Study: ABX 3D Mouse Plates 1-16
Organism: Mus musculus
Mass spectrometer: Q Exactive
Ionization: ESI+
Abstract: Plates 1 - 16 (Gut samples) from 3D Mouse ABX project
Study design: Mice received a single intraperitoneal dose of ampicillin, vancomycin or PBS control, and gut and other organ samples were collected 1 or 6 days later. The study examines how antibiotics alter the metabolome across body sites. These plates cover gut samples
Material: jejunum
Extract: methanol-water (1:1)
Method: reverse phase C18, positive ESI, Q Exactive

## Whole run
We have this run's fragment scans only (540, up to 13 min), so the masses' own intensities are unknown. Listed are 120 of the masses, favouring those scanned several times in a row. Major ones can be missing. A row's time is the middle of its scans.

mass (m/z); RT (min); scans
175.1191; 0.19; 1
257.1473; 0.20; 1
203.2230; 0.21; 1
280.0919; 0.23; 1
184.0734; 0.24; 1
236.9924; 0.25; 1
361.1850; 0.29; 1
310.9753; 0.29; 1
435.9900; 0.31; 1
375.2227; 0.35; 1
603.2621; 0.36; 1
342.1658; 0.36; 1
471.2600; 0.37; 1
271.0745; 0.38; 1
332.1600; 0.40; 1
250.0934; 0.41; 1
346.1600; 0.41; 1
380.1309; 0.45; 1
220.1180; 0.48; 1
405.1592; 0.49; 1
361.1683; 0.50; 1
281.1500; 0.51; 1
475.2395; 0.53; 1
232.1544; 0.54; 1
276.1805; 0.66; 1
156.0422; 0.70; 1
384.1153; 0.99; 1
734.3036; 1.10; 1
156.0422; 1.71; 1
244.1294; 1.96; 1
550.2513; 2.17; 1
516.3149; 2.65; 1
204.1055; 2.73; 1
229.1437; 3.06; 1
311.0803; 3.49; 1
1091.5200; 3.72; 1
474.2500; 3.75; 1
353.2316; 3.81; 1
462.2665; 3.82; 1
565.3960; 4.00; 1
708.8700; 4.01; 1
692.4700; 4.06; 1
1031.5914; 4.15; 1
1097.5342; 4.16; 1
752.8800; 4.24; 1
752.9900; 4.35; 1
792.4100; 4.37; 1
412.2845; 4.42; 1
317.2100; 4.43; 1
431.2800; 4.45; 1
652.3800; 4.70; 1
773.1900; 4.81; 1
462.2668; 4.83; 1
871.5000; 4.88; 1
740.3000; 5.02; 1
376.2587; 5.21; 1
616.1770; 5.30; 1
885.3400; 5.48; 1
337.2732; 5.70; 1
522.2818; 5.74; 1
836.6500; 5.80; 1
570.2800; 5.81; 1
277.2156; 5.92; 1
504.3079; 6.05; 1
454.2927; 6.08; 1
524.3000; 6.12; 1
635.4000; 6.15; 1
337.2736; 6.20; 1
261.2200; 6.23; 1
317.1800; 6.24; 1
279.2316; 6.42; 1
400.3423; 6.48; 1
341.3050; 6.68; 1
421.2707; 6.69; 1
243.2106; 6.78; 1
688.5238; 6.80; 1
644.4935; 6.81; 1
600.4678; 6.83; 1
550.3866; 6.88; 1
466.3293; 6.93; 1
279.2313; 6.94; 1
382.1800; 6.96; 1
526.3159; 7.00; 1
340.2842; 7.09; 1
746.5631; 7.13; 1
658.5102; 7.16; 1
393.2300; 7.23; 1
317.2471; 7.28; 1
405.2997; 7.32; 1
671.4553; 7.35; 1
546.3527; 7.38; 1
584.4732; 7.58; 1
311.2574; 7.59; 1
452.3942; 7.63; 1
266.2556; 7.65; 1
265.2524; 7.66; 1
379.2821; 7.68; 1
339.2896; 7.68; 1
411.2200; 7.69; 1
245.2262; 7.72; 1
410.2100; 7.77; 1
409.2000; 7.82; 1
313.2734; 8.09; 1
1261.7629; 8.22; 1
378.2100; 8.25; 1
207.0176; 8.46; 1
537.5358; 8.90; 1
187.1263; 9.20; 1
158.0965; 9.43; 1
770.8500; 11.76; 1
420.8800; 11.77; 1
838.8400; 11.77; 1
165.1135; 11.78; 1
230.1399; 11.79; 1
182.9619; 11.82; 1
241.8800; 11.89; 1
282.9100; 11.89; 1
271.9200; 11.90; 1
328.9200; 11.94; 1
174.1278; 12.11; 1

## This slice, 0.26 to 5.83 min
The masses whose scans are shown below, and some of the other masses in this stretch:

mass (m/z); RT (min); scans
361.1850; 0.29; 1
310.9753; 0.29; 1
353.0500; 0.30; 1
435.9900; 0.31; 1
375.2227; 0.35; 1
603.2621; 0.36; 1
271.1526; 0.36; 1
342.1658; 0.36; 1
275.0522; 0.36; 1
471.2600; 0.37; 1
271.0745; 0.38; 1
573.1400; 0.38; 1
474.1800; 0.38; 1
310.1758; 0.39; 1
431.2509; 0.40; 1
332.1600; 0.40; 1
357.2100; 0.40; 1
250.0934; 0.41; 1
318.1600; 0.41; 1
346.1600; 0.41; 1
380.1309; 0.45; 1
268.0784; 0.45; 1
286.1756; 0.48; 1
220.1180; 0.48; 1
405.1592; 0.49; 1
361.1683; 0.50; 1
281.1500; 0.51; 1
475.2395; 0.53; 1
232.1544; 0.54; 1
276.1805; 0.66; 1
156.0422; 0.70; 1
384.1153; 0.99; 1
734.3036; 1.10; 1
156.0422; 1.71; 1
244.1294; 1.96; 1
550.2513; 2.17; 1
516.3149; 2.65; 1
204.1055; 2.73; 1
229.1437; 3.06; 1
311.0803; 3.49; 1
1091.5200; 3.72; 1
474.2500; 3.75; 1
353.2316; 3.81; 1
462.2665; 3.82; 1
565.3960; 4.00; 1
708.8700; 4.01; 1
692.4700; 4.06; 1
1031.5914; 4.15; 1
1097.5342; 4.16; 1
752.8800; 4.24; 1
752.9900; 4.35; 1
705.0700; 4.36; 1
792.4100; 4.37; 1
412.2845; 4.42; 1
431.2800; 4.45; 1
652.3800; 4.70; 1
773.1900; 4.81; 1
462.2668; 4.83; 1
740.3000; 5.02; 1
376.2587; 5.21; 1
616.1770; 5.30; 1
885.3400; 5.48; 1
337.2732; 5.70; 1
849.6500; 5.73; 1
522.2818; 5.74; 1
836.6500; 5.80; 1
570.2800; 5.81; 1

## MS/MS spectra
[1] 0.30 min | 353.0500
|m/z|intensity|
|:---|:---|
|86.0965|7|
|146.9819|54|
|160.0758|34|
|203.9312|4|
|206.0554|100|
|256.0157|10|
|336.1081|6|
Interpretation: Low-mass fragments fit 86.0965 C5H12N+. Candidate ion formulas, none certain: C12H15N2NaO7P+ 0.46.

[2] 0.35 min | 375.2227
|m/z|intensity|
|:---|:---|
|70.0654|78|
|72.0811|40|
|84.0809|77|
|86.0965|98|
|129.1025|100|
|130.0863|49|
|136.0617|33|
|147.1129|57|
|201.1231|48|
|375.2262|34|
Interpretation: Ion C16H31N4O6+, likely [M+H]+ of C16H30N4O6; structure open. A better scan would help confirm this. Estimated probability 0.74.
Peak assignments: 375.2262: precursor; 201.1231: C9H17N2O3+; 147.1129: C6H15N2O2+; 130.0863: C6H12NO2+; 129.1025: C6H13N2O+; 86.0965: C5H12N+; 84.0809: C5H10N+; 72.0811: C4H10N+; 70.0654: C4H8N+

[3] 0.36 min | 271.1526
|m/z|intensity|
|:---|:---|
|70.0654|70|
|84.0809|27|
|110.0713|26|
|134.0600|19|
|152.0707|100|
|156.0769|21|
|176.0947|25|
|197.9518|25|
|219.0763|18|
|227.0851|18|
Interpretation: Low-mass fragments fit 156.0769 C6H10N3O2+, 110.0713 C5H8N3+, 84.0809 C5H10N+, 70.0654 C4H8N+. Often a marker: 110.0713 (histidine immonium), 84.0809 (lysine or pipecolate immonium), 70.0654 (proline immonium); isomers are possible.

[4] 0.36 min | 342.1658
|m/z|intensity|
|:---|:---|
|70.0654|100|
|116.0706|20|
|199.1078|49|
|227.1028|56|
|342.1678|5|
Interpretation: Likely Pro-Glu-Pro, O=C(O)CCC(NC(=O)C1CCCN1)C(=O)N1CCCC1C(=O)O or a close isomer (C15H23N3O6, [M+H]+). Estimated probability 0.73. Likely class: Polypeptides.
Peak assignments: 342.1678: precursor; 227.1028: C10H15N2O4+; 199.1078: C9H15N2O3+; 116.0706: C5H10NO2+; 70.0654: C4H8N+

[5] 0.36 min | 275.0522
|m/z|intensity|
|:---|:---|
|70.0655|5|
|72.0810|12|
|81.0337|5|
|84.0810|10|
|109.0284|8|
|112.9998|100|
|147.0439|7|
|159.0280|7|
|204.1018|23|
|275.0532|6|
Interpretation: Precursor loses C6H10O5 to 112.9998. Low-mass fragments fit 109.0284 C6H5O2+, 72.0810 C4H10N+, 70.0655 C4H8N+.

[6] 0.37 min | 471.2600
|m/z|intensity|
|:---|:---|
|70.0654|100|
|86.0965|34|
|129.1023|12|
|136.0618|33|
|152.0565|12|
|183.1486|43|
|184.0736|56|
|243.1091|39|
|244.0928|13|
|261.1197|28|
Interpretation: Low-mass fragments fit 136.0618 C5H6N5+, 129.1023 C6H13N2O+, 86.0965 C5H12N+, 70.0654 C4H8N+. Often a marker: 136.0618 (protonated adenine), 70.0654 (proline immonium); isomers are possible.

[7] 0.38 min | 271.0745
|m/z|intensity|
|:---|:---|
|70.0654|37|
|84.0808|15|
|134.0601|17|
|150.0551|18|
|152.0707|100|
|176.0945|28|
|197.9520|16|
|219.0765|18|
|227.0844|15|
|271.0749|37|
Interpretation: Ion C11H15N2O4S+, likely [M+H]+ of C11H14N2O4S; structure open. A better scan would help confirm this. Estimated probability 0.73.
Peak assignments: 271.0749: precursor; 227.0844: C10H15N2O2S+ loss of CO2; 219.0765: C11H11N2O3+; 176.0945: C10H12N2O+•; 152.0707: C8H10NO2+; 150.0551: C8H8NO2+; 134.0601: C8H8NO+; 84.0808: C5H10N+; 70.0654: C4H8N+
Candidates for C11H14N2O4S [M+H]+, with the chance of each: 0.17 Cc1ncc(CO)c(C2NC(C(=O)O)CS2)c1O; 0.03 Cc1ncc(CO)c(C=NC(CS)C(=O)O)c1O (in silico); 0.80 other

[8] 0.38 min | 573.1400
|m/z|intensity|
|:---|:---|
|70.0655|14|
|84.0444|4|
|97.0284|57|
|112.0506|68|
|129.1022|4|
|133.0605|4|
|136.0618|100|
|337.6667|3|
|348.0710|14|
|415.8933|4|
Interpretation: Low-mass fragments fit 136.0618 C5H6N5+, 112.0506 C4H6N3O+, 97.0284 C5H5O2+, 70.0655 C4H8N+. Often a marker: 136.0618 (protonated adenine); isomers are possible.

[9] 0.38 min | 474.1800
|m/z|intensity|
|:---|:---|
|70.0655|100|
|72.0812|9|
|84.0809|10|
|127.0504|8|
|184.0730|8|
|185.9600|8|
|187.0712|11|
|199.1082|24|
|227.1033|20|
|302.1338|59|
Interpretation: Low-mass fragments fit 127.0504 C5H7N2O2+, 84.0809 C5H10N+, 72.0812 C4H10N+, 70.0655 C4H8N+. Often a marker: 70.0655 (proline immonium); isomers are possible. Candidate ion formulas, none certain: C22H28N5O5S+ 0.12.

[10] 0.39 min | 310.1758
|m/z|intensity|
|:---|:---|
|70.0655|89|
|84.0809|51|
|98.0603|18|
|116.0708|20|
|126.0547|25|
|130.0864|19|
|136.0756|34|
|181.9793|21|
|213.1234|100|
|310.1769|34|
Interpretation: [M+H]+ of C15H23N3O4; a weak lead is Pro-Pro-Pro, O=C(O)C1CCCN1C(=O)C1CCCN1C(=O)C1CCCN1 or something close to it. Estimated probability 0.66. Likely class: Polypeptides. A better scan would help confirm this.
Peak assignments: 310.1769: precursor; 213.1234: C10H17N2O3+ loss of C5H7NO; 136.0756: C8H10NO+; 130.0864: C6H12NO2+; 126.0547: C6H8NO2+; 116.0708: C5H10NO2+; 98.0603: C5H8NO+; 84.0809: C5H10N+; 70.0655: C4H8N+

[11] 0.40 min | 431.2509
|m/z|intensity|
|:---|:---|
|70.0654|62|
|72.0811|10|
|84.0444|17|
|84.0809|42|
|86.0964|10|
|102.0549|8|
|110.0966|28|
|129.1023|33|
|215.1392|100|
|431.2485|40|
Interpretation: Best ion formula, uncertain: C19H35N4O7+. May be an in-source fragment. Estimated probability 0.53.
Peak assignments: 431.2485: precursor; 215.1392: C10H19N2O3+; 129.1023: C6H13N2O+; 110.0966: C7H12N+; 102.0549: C4H8NO2+; 86.0964: C5H12N+; 84.0809: C5H10N+; 84.0444: C4H6NO+; 72.0811: C4H10N+; 70.0654: C4H8N+

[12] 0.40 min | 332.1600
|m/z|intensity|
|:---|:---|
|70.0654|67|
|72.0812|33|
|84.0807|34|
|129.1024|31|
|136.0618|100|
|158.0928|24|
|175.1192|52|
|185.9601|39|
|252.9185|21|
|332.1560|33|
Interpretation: Best ion formula, uncertain: C17H22N3O4+. This ion alone may not settle the call. Estimated probability 0.77.
Peak assignments: 158.0928: C6H12N3O2+; 129.1024: C6H13N2O+; 84.0807: C5H10N+; 72.0812: C4H10N+; 70.0654: C4H8N+

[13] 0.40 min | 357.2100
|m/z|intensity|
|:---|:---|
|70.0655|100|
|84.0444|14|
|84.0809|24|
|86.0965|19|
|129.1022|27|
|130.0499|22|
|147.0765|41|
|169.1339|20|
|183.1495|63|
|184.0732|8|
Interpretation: Low-mass fragments fit 169.1339 C9H17N2O+, 147.0765 C5H11N2O3+, 130.0499 C5H8NO3+, 129.1022 C6H13N2O+, 86.0965 C5H12N+, 84.0809 C5H10N+, 84.0444 C4H6NO+, 70.0655 C4H8N+. Often a marker: 84.0809 (lysine or pipecolate immonium), 70.0655 (proline immonium); isomers are possible.

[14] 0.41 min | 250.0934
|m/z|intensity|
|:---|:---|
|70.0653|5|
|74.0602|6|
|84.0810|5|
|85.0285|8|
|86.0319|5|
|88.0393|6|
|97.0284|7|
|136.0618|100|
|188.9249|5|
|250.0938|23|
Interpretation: Composition C10H12N5O3+; not identified further. Estimated probability 1.00.
Peak assignments: 250.0938: precursor; 136.0618: C5H6N5+; 97.0284: C5H5O2+; 88.0393: C3H6NO2+; 85.0285: C4H5O2+; 74.0602: C3H8NO+; 70.0653: C4H8N+

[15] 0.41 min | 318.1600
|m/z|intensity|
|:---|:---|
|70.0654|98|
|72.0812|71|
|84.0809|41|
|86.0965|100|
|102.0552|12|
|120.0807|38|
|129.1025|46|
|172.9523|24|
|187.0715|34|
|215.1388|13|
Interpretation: Low-mass fragments fit 129.1025 C6H13N2O+, 120.0807 C8H10N+, 102.0552 C4H8NO2+, 86.0965 C5H12N+, 84.0809 C5H10N+, 72.0812 C4H10N+, 70.0654 C4H8N+. Often a marker: 120.0807 (phenylalanine immonium), 86.0965 (leucine or isoleucine immonium), 84.0809 (lysine or pipecolate immonium); isomers are possible.

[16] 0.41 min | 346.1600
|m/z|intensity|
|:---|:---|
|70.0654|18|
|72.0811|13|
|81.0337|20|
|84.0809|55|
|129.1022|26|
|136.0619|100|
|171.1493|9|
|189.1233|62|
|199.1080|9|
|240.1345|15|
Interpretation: Ion C14H24N3O7+, likely [M+H]+ of C14H23N3O7; structure open. Estimated probability 0.99.
Peak assignments: 240.1345: C11H18N3O3+; 199.1080: C9H15N2O3+; 189.1233: C8H17N2O3+; 171.1493: C9H19N2O+; 129.1022: C6H13N2O+; 84.0809: C5H10N+; 81.0337: C5H5O+; 72.0811: C4H10N+; 70.0654: C4H8N+
Candidates for C14H23N3O7 [M+H]+, with the chance of each: 0.11 CC(=O)NCCCCC(NC(=O)C(CC(=O)O)NC(C)=O)C(=O)O (in silico); 0.03 CC(=O)NC(CCCCNC(=O)CC(NC(C)=O)C(=O)O)C(=O)O (in silico); 0.86 other

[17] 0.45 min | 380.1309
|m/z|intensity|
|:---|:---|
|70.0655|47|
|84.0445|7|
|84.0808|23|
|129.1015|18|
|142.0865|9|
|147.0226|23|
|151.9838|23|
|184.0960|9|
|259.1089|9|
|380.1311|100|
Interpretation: Low-mass fragments fit 142.0865 C7H12NO2+, 84.0808 C5H10N+, 84.0445 C4H6NO+, 70.0655 C4H8N+. Often a marker: 84.0808 (lysine or pipecolate immonium), 84.0445 (glutamate or glutamine fragment), 70.0655 (proline immonium); isomers are possible.

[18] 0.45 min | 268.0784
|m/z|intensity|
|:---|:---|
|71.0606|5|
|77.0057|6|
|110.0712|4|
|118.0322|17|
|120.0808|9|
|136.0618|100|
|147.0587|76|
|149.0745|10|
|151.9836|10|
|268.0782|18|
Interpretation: Ion C8H18N3O3S2+, likely [M+H]+ of C8H17N3O3S2; structure open. Estimated probability 0.95. Likely class: Carboxylic acids and derivatives.
Peak assignments: 268.0782: precursor; 151.9836: C3H6NO2S2+; 149.0745: C5H13N2OS+; 147.0587: C5H11N2OS+; 120.0808: C8H10N+; 118.0322: C4H8NOS+; 77.0057: C2H5OS+; 71.0606: C3H7N2+
Candidates for C8H17N3O3S2 [M+H]+, with the chance of each: 0.21 NCCC(=O)NCCSSCC(N)C(=O)O (in silico); 0.79 other

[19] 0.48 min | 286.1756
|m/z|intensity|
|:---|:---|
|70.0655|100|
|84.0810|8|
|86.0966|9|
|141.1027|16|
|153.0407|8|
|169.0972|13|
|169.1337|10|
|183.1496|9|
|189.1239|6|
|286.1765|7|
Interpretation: [M+H]+ of C13H23N3O4; a weak lead is Ala-Pro-Val, CC(N)C(=O)N1CCCC1C(=O)NC(C(=O)O)C(C)C or something close to it. Estimated probability 0.59.
Peak assignments: 286.1765: precursor; 189.1239: C8H17N2O3+ loss of C5H7NO; 183.1496: C10H19N2O+; 169.1337: C9H17N2O+; 169.0972: C8H13N2O2+; 141.1027: C7H13N2O+; 86.0966: C5H12N+; 84.0810: C5H10N+; 70.0655: C4H8N+

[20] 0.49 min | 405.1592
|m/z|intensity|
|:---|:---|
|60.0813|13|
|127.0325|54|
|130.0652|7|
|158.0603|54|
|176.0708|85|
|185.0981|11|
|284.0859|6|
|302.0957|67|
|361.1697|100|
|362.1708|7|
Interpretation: Precursor loses CO2 to 361.1697. Candidate ion formulas, none certain: C19H25N4O4S+ 0.56. Top candidate: [M+H]+ of C19H24N4O4S. If C19H25N4O4S+: assigned product ions: 361.1697 C18H25N4O2S+, 302.0957 C15H16N3O2S+, 284.0859 C15H14N3OS+, 176.0708 C10H10NO2+, 158.0603 C10H8NO+, 130.0652 C9H8N+, 127.0325 C5H7N2S+, 60.0813 C3H10N+.

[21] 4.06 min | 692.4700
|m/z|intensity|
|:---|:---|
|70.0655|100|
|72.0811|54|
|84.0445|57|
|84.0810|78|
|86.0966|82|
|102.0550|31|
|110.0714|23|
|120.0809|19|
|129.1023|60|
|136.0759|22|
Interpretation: Low-mass fragments fit 136.0759 C8H10NO+, 129.1023 C6H13N2O+, 120.0809 C8H10N+, 110.0714 C5H8N3+, 102.0550 C4H8NO2+, 86.0966 C5H12N+, 84.0810 C5H10N+, 84.0445 C4H6NO+, 72.0811 C4H10N+, 70.0655 C4H8N+. Often a marker: 136.0759 (tyrosine immonium), 120.0809 (phenylalanine immonium), 110.0714 (histidine immonium); isomers are possible.

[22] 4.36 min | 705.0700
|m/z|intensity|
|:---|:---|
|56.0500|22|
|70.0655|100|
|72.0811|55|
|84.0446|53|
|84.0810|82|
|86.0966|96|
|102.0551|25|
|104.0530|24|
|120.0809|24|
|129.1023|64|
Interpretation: Low-mass fragments fit 129.1023 C6H13N2O+, 120.0809 C8H10N+, 102.0551 C4H8NO2+, 86.0966 C5H12N+, 84.0810 C5H10N+, 84.0446 C4H6NO+, 72.0811 C4H10N+, 70.0655 C4H8N+, 56.0500 C3H6N+. Often a marker: 120.0809 (phenylalanine immonium), 86.0966 (leucine or isoleucine immonium), 84.0810 (lysine or pipecolate immonium); isomers are possible.

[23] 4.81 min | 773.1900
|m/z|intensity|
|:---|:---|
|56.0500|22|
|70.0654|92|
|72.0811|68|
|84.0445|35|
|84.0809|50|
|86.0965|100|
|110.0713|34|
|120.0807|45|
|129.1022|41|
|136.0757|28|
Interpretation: Low-mass fragments fit 136.0757 C8H10NO+, 129.1022 C6H13N2O+, 120.0807 C8H10N+, 110.0713 C5H8N3+, 86.0965 C5H12N+, 84.0809 C5H10N+, 84.0445 C4H6NO+, 72.0811 C4H10N+, 70.0654 C4H8N+, 56.0500 C3H6N+. Often a marker: 136.0757 (tyrosine immonium), 120.0807 (phenylalanine immonium), 110.0713 (histidine immonium); isomers are possible.

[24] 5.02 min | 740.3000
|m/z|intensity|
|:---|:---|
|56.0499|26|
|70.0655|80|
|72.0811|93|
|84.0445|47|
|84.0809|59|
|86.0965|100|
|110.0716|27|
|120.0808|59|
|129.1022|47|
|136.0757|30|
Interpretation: Low-mass fragments fit 136.0757 C8H10NO+, 129.1022 C6H13N2O+, 120.0808 C8H10N+, 86.0965 C5H12N+, 84.0809 C5H10N+, 84.0445 C4H6NO+, 72.0811 C4H10N+, 70.0655 C4H8N+, 56.0499 C3H6N+. Often a marker: 136.0757 (tyrosine immonium), 120.0808 (phenylalanine immonium), 86.0965 (leucine or isoleucine immonium); isomers are possible.

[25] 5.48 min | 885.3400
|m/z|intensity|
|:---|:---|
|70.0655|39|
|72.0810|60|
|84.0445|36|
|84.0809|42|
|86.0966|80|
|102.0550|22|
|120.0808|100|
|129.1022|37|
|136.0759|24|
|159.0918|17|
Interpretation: Low-mass fragments fit 159.0918 C10H11N2+, 136.0759 C8H10NO+, 129.1022 C6H13N2O+, 120.0808 C8H10N+, 102.0550 C4H8NO2+, 86.0966 C5H12N+, 84.0809 C5H10N+, 84.0445 C4H6NO+, 72.0810 C4H10N+, 70.0655 C4H8N+. Often a marker: 159.0918 (tryptophan immonium), 136.0759 (tyrosine immonium), 120.0808 (phenylalanine immonium); isomers are possible.

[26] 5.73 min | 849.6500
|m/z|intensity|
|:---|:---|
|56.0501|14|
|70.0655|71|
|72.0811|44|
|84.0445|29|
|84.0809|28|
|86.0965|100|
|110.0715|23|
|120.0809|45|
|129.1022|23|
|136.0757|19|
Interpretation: Low-mass fragments fit 136.0757 C8H10NO+, 129.1022 C6H13N2O+, 120.0809 C8H10N+, 110.0715 C5H8N3+, 86.0965 C5H12N+, 84.0809 C5H10N+, 84.0445 C4H6NO+, 72.0811 C4H10N+, 70.0655 C4H8N+, 56.0501 C3H6N+. Often a marker: 136.0757 (tyrosine immonium), 120.0809 (phenylalanine immonium), 110.0715 (histidine immonium); isomers are possible.

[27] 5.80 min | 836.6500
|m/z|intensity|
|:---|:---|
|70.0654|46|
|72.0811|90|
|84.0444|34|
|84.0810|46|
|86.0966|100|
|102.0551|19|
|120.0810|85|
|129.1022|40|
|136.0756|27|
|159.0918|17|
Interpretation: Low-mass fragments fit 159.0918 C10H11N2+, 136.0756 C8H10NO+, 129.1022 C6H13N2O+, 120.0810 C8H10N+, 102.0551 C4H8NO2+, 86.0966 C5H12N+, 84.0810 C5H10N+, 84.0444 C4H6NO+, 72.0811 C4H10N+, 70.0654 C4H8N+. Often a marker: 159.0918 (tryptophan immonium), 136.0756 (tyrosine immonium), 120.0810 (phenylalanine immonium); isomers are possible.

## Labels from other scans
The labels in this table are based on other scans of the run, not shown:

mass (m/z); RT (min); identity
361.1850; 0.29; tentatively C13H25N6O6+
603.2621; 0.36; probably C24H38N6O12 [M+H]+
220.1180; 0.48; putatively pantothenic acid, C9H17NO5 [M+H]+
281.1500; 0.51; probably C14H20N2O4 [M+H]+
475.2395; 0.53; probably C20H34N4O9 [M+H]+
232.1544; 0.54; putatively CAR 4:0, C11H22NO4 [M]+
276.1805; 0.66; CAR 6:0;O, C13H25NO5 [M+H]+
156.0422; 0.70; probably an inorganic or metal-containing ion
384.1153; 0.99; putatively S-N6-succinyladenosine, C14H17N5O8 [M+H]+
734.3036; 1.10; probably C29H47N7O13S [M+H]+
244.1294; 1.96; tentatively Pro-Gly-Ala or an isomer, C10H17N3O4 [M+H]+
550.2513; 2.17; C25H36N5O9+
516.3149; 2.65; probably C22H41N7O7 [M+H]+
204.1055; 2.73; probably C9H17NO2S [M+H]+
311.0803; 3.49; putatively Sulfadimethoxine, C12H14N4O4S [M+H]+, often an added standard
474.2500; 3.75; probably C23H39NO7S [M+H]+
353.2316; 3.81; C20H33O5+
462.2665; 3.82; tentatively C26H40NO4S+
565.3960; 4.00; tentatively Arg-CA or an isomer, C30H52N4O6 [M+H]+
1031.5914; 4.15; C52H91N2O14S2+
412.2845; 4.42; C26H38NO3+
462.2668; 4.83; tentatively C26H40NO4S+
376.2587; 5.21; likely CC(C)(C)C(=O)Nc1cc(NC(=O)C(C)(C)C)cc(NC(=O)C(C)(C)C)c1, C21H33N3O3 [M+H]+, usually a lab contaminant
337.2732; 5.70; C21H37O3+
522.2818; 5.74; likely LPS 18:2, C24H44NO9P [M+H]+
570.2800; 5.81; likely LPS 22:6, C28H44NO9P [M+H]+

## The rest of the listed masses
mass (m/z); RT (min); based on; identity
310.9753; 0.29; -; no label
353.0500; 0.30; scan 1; no label
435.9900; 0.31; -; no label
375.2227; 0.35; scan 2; probably C16H30N4O6 [M+H]+
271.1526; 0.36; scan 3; no label
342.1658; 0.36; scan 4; likely Pro-Glu-Pro or an isomer, C15H23N3O6 [M+H]+
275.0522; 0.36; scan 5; no label
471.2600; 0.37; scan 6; no label
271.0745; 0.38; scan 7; probably C11H14N2O4S [M+H]+
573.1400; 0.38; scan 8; no label
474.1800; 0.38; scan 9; no label
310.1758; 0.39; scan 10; tentatively Pro-Pro-Pro or an isomer, C15H23N3O4 [M+H]+
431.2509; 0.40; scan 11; tentatively C19H35N4O7+
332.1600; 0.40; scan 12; tentatively C17H22N3O4+
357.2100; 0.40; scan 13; no label
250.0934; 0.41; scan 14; C10H12N5O3+
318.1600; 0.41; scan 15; no label
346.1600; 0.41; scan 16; probably C14H23N3O7 [M+H]+
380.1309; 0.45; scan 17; no label
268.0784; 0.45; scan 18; probably C8H17N3O3S2 [M+H]+
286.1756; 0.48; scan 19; tentatively Ala-Pro-Val or an isomer, C13H23N3O4 [M+H]+
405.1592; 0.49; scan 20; no label
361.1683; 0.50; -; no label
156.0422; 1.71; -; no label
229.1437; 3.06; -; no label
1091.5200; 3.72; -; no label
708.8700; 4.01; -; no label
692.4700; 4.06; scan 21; no label
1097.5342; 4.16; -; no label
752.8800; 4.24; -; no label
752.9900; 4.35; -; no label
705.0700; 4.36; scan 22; no label
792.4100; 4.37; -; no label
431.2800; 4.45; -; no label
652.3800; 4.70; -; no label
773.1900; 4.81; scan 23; no label
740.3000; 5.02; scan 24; no label
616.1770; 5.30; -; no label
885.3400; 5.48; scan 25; no label
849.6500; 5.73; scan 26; no label
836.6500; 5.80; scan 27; no label